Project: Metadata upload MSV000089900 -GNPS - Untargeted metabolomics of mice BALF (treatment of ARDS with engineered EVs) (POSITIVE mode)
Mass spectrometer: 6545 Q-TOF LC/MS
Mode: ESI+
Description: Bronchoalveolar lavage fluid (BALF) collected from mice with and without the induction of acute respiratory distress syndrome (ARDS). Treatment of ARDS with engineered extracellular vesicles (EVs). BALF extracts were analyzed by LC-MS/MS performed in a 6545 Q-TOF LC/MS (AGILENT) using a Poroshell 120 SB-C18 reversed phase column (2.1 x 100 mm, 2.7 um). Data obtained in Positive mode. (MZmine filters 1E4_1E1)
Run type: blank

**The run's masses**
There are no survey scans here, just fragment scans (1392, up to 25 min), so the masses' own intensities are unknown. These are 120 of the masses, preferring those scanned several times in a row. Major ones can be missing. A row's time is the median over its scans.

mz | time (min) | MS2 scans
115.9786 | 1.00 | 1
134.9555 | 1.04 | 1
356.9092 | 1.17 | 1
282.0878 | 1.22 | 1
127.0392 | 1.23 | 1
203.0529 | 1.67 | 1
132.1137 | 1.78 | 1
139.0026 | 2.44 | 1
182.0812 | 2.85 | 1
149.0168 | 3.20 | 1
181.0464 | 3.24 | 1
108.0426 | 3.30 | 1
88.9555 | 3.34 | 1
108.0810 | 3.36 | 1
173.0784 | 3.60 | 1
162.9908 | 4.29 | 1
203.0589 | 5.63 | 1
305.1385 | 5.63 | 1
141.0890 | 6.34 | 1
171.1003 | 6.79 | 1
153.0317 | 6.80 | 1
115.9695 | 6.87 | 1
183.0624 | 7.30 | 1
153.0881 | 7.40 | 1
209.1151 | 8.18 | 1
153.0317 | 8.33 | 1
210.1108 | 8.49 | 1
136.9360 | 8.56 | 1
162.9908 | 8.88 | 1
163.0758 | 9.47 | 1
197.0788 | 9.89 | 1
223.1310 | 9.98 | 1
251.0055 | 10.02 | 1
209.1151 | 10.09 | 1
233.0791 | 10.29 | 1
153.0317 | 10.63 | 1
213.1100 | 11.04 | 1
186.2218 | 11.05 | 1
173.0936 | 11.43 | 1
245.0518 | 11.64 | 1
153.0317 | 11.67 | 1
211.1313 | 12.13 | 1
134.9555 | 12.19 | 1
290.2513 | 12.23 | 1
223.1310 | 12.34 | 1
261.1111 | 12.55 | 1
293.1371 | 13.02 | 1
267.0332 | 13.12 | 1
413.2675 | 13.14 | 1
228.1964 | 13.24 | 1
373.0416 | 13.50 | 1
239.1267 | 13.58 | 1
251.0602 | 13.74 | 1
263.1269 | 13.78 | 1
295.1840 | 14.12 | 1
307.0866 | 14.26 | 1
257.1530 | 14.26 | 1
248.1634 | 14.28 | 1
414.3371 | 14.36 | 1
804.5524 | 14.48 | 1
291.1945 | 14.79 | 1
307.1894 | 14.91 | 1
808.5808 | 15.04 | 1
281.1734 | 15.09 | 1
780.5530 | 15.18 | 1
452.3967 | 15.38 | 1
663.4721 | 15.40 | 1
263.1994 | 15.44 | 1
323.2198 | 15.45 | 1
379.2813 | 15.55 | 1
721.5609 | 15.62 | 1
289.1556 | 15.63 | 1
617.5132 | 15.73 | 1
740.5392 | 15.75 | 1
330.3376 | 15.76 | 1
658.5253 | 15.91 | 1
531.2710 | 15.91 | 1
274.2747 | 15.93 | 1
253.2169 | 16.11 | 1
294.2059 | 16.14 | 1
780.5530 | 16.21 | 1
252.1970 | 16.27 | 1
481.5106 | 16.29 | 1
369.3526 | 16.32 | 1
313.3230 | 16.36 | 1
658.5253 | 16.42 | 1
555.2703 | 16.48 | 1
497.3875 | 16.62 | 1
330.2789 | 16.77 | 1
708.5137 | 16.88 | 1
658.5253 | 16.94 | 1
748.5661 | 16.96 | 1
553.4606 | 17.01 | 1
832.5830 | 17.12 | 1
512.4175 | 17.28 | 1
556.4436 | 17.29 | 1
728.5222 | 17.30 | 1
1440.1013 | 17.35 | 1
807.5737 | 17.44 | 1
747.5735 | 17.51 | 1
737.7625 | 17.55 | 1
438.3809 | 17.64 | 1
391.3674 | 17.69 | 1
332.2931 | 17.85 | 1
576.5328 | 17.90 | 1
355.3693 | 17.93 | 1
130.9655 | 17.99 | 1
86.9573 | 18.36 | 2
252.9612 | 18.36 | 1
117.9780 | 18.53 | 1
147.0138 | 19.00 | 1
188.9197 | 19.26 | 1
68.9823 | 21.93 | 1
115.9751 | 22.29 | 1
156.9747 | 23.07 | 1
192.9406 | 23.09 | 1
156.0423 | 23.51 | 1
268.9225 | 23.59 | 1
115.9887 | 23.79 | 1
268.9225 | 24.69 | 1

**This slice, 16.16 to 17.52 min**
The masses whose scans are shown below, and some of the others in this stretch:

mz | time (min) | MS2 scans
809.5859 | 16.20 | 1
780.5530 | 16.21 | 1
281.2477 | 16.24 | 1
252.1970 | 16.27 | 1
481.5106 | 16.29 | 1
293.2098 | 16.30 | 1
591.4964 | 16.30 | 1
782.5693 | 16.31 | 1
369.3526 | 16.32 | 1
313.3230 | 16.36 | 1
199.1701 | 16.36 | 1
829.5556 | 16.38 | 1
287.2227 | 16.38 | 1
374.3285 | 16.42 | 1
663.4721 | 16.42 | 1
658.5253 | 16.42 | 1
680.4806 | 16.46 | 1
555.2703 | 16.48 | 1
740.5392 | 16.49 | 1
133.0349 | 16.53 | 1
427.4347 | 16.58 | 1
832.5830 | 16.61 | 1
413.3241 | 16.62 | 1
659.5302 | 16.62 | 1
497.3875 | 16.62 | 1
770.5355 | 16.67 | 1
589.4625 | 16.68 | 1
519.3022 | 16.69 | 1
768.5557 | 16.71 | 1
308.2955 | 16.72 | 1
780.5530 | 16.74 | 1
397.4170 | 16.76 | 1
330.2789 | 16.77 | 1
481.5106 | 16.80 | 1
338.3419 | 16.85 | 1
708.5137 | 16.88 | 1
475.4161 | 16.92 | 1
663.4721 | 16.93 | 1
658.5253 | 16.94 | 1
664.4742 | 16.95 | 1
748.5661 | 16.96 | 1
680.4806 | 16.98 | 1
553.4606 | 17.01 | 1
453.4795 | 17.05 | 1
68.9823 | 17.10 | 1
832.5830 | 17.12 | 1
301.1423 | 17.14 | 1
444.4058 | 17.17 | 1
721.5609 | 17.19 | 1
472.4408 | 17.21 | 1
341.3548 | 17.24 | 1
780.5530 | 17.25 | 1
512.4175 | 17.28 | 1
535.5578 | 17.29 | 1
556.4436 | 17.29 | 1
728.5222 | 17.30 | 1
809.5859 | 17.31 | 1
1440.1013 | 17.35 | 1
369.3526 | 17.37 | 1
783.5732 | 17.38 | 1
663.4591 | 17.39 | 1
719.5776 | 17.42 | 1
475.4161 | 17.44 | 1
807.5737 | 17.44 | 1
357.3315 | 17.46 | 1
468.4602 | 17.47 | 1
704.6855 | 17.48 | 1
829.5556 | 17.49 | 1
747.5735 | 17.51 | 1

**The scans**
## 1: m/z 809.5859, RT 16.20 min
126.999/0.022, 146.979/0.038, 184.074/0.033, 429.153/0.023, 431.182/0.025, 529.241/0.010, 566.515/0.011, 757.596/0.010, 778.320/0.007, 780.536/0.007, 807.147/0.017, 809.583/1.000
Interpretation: Tentative composition C45H82N2O8P+.

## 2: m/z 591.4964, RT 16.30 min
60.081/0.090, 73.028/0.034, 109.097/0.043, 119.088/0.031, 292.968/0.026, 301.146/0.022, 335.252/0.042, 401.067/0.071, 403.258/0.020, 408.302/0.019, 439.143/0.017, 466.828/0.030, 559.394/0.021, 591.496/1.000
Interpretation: No confident formula. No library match.

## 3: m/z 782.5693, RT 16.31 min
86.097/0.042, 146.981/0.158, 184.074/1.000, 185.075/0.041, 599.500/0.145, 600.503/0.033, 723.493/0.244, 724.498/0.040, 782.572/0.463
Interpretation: The ion is C42H82NNaO8P+. Likely class: Glycerophospholipids.
Annotated peaks:
86.097: C5H12N+
146.981: C2H5NaO4P+
723.493: C39H73NaO8P+ (loss of C3H9N)
782.572: C42H82NNaO8P+ precursor

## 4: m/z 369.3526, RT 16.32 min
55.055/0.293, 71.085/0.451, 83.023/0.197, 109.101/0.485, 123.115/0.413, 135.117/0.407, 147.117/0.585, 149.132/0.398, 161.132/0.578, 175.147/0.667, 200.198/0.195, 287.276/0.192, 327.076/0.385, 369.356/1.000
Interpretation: The ion is C27H45+.
Chance of each structure:
CC(C)CCCC(C)C1CCC2C3C=CC4=CCCCC4(C)C3CCC12C as [M+H]+ (11%)
Cholesterol, CC(C)CCCC(C)C1CCC2C3CC=C4CC(O)CCC4(C)C3CCC12C as [M+H-H2O]+ (5%)
none of these (84%)
Annotated peaks:
55.055: C4H7+
71.085: C5H11+
109.101: C8H13+
123.115: C9H15+
135.117: C10H15+
147.117: C11H15+
149.132: C11H17+
161.132: C12H17+
175.147: C13H19+ (loss of C14H26)
287.276: C21H35+ (loss of C6H10)
369.356: C27H45+ precursor

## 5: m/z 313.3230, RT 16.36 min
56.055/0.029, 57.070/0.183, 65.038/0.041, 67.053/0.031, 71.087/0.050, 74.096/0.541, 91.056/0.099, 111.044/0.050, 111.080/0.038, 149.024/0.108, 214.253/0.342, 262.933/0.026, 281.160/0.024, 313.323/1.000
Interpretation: C19H41N2O+; most likely C19H40N2O as [M+H]+. No structure assigned.
Annotated peaks:
57.070: C4H9+
65.038: C5H5+
67.053: C5H7+
71.087: C5H11+
74.096: C4H12N+
91.056: C7H7+
111.080: C7H11O+
214.253: C14H32N+ (loss of C5H9NO)
313.323: C19H41N2O+ precursor

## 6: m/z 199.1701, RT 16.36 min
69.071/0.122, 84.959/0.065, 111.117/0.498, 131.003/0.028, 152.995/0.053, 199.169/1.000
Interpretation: C12H23O2+; most likely C12H22O2 as [M+H]+. No structure assigned.
Chance of each structure:
1-Octen-3-yl butyrate, C=CC(CCCCC)OC(=O)CCC as [M+H]+ (35%)
CC(C)C(=O)OCC(C)(C)C(O)C(C)C as [M+H-H2O]+ (3%)
none of these (62%)
Annotated peaks:
69.071: C5H9+ (loss of C7H14O2)
111.117: C8H15+ (loss of C4H8O2)
199.169: C12H23O2+ precursor

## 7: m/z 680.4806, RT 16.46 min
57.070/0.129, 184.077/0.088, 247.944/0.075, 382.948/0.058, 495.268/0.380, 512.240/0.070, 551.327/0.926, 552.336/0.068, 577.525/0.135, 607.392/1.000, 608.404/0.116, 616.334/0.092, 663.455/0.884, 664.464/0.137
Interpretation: Tentative composition C42H67NO4P+.
Annotated peaks:
57.070: C4H9+
184.077: C12H10NO+
495.268: C30H40O4P+ (loss of C12H27N)
551.327: C34H48O4P+ (loss of C8H19N)
607.392: C38H56O4P+ (loss of C4H11N)
663.455: C42H64O4P+ (loss of NH3)

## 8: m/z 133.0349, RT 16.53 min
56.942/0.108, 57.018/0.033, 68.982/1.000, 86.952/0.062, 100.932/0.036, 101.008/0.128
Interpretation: Probably not a sample metabolite as such: magnesium adduct ion, MgC3H9O4+.

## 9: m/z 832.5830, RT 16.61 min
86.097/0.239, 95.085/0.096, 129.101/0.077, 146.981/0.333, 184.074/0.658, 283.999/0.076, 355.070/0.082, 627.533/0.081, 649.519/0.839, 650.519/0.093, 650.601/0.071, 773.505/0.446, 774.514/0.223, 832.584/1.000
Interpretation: C46H84NNaO8P+; most likely C46H84NO8P as [M+Na]+. No structure assigned. Likely class: Glycerophospholipids.
Annotated peaks:
86.097: C5H12N+
146.981: C2H5NaO4P+
773.505: C43H75NaO8P+ (loss of C3H9N)
832.584: C46H84NNaO8P+ precursor

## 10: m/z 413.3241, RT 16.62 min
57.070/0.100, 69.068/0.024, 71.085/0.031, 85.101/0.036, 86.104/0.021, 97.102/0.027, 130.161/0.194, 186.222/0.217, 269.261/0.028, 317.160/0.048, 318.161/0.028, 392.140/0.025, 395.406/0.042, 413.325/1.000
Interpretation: No confident formula. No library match.

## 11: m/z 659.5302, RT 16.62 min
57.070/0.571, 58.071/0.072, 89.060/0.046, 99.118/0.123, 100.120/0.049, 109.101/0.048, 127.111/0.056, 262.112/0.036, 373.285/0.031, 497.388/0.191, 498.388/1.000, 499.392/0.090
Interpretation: Tentative composition C37H72NO8+. The selected precursor is its M+1 isotope peak.

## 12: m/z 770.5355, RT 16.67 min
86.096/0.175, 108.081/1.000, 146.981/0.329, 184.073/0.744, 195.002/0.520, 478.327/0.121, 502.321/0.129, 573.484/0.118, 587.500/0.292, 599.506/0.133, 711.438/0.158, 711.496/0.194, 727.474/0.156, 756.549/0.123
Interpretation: Tentatively the lipid PC 34:4;O (C42H76NO9P, [M+H]+).
Annotated peaks:
86.096: C5H12N+
108.081: C7H10N+
184.073: C5H15NO4P+
478.327: C24H49NO6P+
599.506: C39H67O4+ (loss of C3H10NO5P)
711.496: C40H72O8P+ (loss of C2H5NO)

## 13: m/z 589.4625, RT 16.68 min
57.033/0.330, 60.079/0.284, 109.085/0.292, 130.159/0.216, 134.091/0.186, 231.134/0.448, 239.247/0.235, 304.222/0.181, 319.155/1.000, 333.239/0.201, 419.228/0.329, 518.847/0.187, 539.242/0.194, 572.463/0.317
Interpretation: No confident formula. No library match.

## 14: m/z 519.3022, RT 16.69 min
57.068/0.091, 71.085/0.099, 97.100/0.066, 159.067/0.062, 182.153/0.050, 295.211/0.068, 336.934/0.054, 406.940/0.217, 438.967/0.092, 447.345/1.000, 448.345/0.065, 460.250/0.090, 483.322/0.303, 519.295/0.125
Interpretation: Neutral losses: HCl to 483.322. No confident formula. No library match.

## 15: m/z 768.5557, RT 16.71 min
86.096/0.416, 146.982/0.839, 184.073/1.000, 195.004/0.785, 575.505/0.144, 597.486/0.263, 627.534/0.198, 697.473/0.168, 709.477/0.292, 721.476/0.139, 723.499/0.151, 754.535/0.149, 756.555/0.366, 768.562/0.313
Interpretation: Tentative composition C43H79NO8P+.
Annotated peaks:
86.096: C5H12N+
184.073: C5H15NO4P+
195.004: C5H8O6P+
575.505: C37H67O4+ (loss of C6H12NO4P)
627.534: C41H71O4+ (loss of C2H8NO4P)
697.473: C39H70O8P+ (loss of C4H9N)
709.477: C40H70O8P+ (loss of C3H9N)
723.499: C41H72O8P+ (loss of C2H7N)
754.535: C42H77NO8P+ (loss of CH2)
768.562: C43H79NO8P+ precursor

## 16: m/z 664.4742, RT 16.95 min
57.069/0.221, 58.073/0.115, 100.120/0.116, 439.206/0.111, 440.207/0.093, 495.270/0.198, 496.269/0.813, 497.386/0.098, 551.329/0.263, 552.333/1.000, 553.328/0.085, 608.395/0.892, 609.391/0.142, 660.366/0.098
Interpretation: No confident formula. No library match.

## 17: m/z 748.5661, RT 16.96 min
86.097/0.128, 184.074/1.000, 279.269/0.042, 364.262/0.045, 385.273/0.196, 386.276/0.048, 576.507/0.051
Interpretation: Ranked ion formulas (unconfirmed): C44H79NO6P+, score 0.22. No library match.

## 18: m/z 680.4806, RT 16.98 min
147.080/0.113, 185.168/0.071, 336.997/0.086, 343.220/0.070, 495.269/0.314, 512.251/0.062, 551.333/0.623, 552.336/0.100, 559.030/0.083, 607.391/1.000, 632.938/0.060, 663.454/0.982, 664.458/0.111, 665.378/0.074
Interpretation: Tentatively Tris(2,4-di-tert-butylphenyl)phosphate, CC(C)(C)c1ccc(OP(=O)(Oc2ccc(C(C)(C)C)cc2C(C)(C)C)Oc2ccc(C(C)(C)C)cc2C(C)(C)C)c(C(C)(C)C)c1 (C42H63O4P, [M+NH4]+).
Chance of each structure for C42H63O4P [M+NH4]+:
Tris(2,4-di-tert-butylphenyl)phosphate, CC(C)(C)c1ccc(OP(=O)(Oc2ccc(C(C)(C)C)cc2C(C)(C)C)Oc2ccc(C(C)(C)C)cc2C(C)(C)C)c(C(C)(C)C)c1 (69%)
tris(3,5-ditert-butylphenyl) phosphate, CC(C)(C)c1cc(OP(=O)(Oc2cc(C(C)(C)C)cc(C(C)(C)C)c2)Oc2cc(C(C)(C)C)cc(C(C)(C)C)c2)cc(C(C)(C)C)c1 (4%)
none of these (27%)
Annotated peaks:
147.080: C10H11O+
495.269: C30H40O4P+ (loss of C12H27N)
551.333: C34H48O4P+ (loss of C8H19N)
607.391: C38H56O4P+ (loss of C4H11N)
663.454: C42H64O4P+ (loss of NH3)

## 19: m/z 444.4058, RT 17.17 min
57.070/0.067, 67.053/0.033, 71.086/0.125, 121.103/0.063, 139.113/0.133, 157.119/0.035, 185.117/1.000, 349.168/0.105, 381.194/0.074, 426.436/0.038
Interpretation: C26H54NO4+; most likely C26H50O4 as [M+NH4]+. No structure assigned.
Chance of each structure for C26H50O4 [M+NH4]+:
bis (2ethylhexyl) sebacate, CCCCC(CC)COC(=O)CCCCCCCCC(=O)OCC(CC)CCCC (10%)
bis(2,2,4-trimethylpentyl) decanedioate, CC(C)CC(C)(C)COC(=O)CCCCCCCCC(=O)OCC(C)(C)CC(C)C (3%)
none of these (87%)
Annotated peaks:
57.070: C4H9+
71.086: C5H11+
121.103: C9H13+
139.113: C9H15O+
185.117: C10H17O3+

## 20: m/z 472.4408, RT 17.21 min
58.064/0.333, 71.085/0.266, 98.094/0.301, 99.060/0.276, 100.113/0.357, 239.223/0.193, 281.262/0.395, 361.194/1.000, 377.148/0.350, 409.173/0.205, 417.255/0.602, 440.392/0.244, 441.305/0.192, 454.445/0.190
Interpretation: No confident formula. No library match.

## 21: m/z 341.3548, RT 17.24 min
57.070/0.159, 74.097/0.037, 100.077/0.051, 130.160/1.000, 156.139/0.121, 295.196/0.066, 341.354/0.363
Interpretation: C21H45N2O+; most likely C21H44N2O as [M+H]+. No structure assigned.
Chance of each structure for C21H44N2O [M+H]+:
1,1-dibutyl-3-dodecylurea, CCCCCCCCCCCCNC(=O)N(CCCC)CCCC (48%)
none of these (52%)
Annotated peaks:
57.070: C4H9+
100.077: C5H10NO+
130.160: C8H20N+
156.139: C9H18NO+ (loss of C12H27N)
341.354: C21H45N2O+ precursor

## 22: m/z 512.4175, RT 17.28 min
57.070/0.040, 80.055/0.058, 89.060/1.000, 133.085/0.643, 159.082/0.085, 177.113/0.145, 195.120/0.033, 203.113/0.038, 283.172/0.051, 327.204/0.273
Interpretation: C26H58NO8+; most likely C26H54O8 as [M+NH4]+. No structure assigned. Likely class: Organooxygen compounds.
Annotated peaks:
89.060: C4H9O2+
133.085: C6H13O3+
177.113: C8H17O4+
283.172: C12H27O7+
327.204: C14H31O8+ (loss of C12H27N)

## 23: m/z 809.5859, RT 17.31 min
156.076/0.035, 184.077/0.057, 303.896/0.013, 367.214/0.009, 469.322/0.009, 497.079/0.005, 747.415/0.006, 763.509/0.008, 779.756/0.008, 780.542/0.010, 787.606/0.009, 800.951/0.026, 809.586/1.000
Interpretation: Tentative composition C45H82N2O8P+.
Annotated peaks:
184.077: C12H10NO+
809.586: C45H82N2O8P+ precursor

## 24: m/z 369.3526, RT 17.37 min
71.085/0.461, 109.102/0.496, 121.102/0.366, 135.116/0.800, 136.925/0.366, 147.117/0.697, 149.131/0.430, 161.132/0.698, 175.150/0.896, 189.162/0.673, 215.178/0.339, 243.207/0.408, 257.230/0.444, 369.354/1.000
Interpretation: The ion is C27H45+.
Annotated peaks:
71.085: C5H11+
109.102: C8H13+
121.102: C9H13+
135.116: C10H15+
147.117: C11H15+
149.131: C11H17+
161.132: C12H17+
175.150: C13H19+ (loss of C14H26)
189.162: C14H21+ (loss of C13H24)
215.178: C16H23+ (loss of C11H22)
369.354: C27H45+ precursor

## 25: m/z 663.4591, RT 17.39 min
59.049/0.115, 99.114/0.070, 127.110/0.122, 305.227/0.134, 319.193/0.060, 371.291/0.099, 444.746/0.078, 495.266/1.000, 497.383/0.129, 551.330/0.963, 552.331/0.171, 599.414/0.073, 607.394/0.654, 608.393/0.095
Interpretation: Tentative composition C42H64O4P+. This scan alone may not settle the call.
Chance of each structure for C42H63O4P [M+H]+:
Tris(2,4-di-tert-butylphenyl)phosphate, CC(C)(C)c1ccc(OP(=O)(Oc2ccc(C(C)(C)C)cc2C(C)(C)C)Oc2ccc(C(C)(C)C)cc2C(C)(C)C)c(C(C)(C)C)c1 (32%)
tris(2,6-ditert-butylphenyl) phosphate, CC(C)(C)c1cccc(C(C)(C)C)c1OP(=O)(Oc1c(C(C)(C)C)cccc1C(C)(C)C)Oc1c(C(C)(C)C)cccc1C(C)(C)C (3%)
none of these (65%)
Annotated peaks:
59.049: C3H7O+
127.110: C8H15O+
495.266: C30H40O4P+ (loss of C12H24)
497.383: C36H49O+ (loss of C6H15O3P)
551.330: C34H48O4P+ (loss of C8H16)
607.394: C38H56O4P+ (loss of C4H8)

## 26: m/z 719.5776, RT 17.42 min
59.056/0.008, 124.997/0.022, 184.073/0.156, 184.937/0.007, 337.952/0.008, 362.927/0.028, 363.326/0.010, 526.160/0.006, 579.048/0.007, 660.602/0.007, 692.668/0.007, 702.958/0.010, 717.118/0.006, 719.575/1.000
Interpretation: Tentatively the lipid PC O-32:1 (C40H80NO7P, [M+H]+). The selected precursor is its M+1 isotope peak.

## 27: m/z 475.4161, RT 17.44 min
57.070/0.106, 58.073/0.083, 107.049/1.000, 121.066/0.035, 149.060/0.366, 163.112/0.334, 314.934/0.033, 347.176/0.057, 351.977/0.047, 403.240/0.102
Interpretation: [M+H]+ of C31H54O3; a weak lead is octadecyl 3-(3-tert-butyl-4-hydroxyphenyl)propanoate, CCCCCCCCCCCCCCCCCCOC(=O)CCc1ccc(O)c(C(C)(C)C)c1 or something close to it.
Chance of each structure for C31H54O3 [M+H]+:
octadecyl 3-(3-tert-butyl-4-hydroxyphenyl)propanoate, CCCCCCCCCCCCCCCCCCOC(=O)CCc1ccc(O)c(C(C)(C)C)c1 (40%)
tetradecyl 3-(3,5-ditert-butyl-4-hydroxyphenyl)propanoate, CCCCCCCCCCCCCCOC(=O)CCc1cc(C(C)(C)C)c(O)c(C(C)(C)C)c1 (4%)
none of these (56%)
Annotated peaks:
57.070: C4H9+
107.049: C7H7O+
149.060: C9H9O2+
163.112: C11H15O+

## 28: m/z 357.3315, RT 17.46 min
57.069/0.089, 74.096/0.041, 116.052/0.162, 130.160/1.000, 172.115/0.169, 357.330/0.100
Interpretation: C21H45N2S+; most likely C21H44N2S as [M+H]+. No structure assigned.
Chance of each structure for C21H44N2S [M+H]+:
CCCCCCCCCCCCNC(=S)N(CCCC)CCCC (in silico) (22%)
none of these (78%)
Annotated peaks:
57.069: C4H9+
74.096: C4H12N+
116.052: C5H10NS+
130.160: C8H20N+
172.115: C9H18NS+ (loss of C12H27N)
357.330: C21H45N2S+ precursor

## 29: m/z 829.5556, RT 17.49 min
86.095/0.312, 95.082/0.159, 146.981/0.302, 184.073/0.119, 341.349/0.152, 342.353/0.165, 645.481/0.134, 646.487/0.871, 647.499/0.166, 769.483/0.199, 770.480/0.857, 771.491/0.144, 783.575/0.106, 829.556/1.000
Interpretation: Neutral losses: C3H9N to 770.480. No confident formula. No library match.

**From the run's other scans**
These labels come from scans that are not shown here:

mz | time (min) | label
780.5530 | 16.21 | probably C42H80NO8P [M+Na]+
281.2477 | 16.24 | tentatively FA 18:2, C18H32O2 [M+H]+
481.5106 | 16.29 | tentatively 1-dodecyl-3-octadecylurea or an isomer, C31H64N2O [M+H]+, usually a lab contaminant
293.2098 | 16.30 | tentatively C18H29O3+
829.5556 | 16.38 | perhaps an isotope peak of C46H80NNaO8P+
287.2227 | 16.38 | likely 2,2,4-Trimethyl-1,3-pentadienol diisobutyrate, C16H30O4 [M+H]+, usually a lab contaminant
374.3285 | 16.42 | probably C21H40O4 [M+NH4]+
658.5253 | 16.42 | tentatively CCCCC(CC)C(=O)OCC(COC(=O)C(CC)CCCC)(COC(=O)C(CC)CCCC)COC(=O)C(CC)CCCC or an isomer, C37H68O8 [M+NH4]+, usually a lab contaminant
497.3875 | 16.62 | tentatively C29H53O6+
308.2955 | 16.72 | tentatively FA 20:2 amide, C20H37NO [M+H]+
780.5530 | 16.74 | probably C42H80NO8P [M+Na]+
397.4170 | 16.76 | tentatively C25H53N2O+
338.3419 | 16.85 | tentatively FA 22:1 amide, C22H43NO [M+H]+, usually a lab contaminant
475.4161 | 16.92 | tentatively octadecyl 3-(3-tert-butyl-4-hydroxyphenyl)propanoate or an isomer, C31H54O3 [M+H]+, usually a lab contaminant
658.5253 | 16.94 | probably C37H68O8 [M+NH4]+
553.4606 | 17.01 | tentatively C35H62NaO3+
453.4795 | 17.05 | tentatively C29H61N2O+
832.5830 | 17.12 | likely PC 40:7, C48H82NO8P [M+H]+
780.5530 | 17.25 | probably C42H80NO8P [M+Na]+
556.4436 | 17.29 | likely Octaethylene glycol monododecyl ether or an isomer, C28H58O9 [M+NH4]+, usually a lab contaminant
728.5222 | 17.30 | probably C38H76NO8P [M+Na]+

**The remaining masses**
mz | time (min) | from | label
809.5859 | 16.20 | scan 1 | tentatively C45H82N2O8P+
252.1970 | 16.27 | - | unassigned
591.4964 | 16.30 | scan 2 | unassigned
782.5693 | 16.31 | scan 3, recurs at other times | C42H82NNaO8P+ (perhaps background, or a peak's tail)
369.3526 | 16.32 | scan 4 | C27H45+
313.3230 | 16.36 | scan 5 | probably C19H40N2O [M+H]+
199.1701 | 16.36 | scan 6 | probably C12H22O2 [M+H]+
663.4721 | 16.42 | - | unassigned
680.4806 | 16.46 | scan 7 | tentatively C42H67NO4P+
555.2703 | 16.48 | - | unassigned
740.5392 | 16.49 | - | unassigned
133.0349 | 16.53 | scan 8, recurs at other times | probably a magnesium adduct ion (perhaps background, or a peak's tail)
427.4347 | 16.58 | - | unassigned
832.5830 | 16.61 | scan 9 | probably C46H84NO8P [M+Na]+
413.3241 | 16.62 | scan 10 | unassigned
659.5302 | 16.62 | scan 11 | perhaps an isotope peak of C37H72NO8+
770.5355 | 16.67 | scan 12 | tentatively PC 34:4;O, C42H76NO9P [M+H]+
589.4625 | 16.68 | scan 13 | unassigned
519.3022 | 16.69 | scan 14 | unassigned
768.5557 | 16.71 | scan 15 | tentatively C43H79NO8P+
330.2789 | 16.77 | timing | probably [M+Na]+ of the molecule that gives 308.2955 (tentatively FA 20:2 amide)
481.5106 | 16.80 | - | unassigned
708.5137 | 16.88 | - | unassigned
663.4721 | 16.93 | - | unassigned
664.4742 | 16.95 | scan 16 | unassigned
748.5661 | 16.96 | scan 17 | unassigned
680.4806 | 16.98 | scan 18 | tentatively Tris(2,4-di-tert-butylphenyl)phosphate, C42H63O4P [M+NH4]+, usually a lab contaminant
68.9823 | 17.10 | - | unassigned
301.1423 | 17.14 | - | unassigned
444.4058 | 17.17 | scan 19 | probably C26H50O4 [M+NH4]+
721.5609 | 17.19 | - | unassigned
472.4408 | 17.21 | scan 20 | unassigned
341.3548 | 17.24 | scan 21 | probably C21H44N2O [M+H]+
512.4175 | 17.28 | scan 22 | probably C26H54O8 [M+NH4]+
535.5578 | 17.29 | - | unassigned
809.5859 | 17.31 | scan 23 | tentatively C45H82N2O8P+
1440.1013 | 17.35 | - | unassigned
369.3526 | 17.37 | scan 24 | C27H45+
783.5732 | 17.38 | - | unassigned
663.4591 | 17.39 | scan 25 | tentatively C42H64O4P+
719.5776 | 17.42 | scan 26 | perhaps an isotope peak of C40H81NO7P+
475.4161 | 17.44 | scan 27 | tentatively octadecyl 3-(3-tert-butyl-4-hydroxyphenyl)propanoate or an isomer, C31H54O3 [M+H]+, usually a lab contaminant
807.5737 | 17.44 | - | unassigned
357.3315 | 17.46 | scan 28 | probably C21H44N2S [M+H]+
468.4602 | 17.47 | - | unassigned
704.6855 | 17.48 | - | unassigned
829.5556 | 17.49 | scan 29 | unassigned
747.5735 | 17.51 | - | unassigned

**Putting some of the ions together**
- At 16.72 min, 2 masses probably come from one molecule, tentatively FA 20:2 amide (C20H37NO): 308.2955 [M+H]+ and 330.2789 [M+Na]+.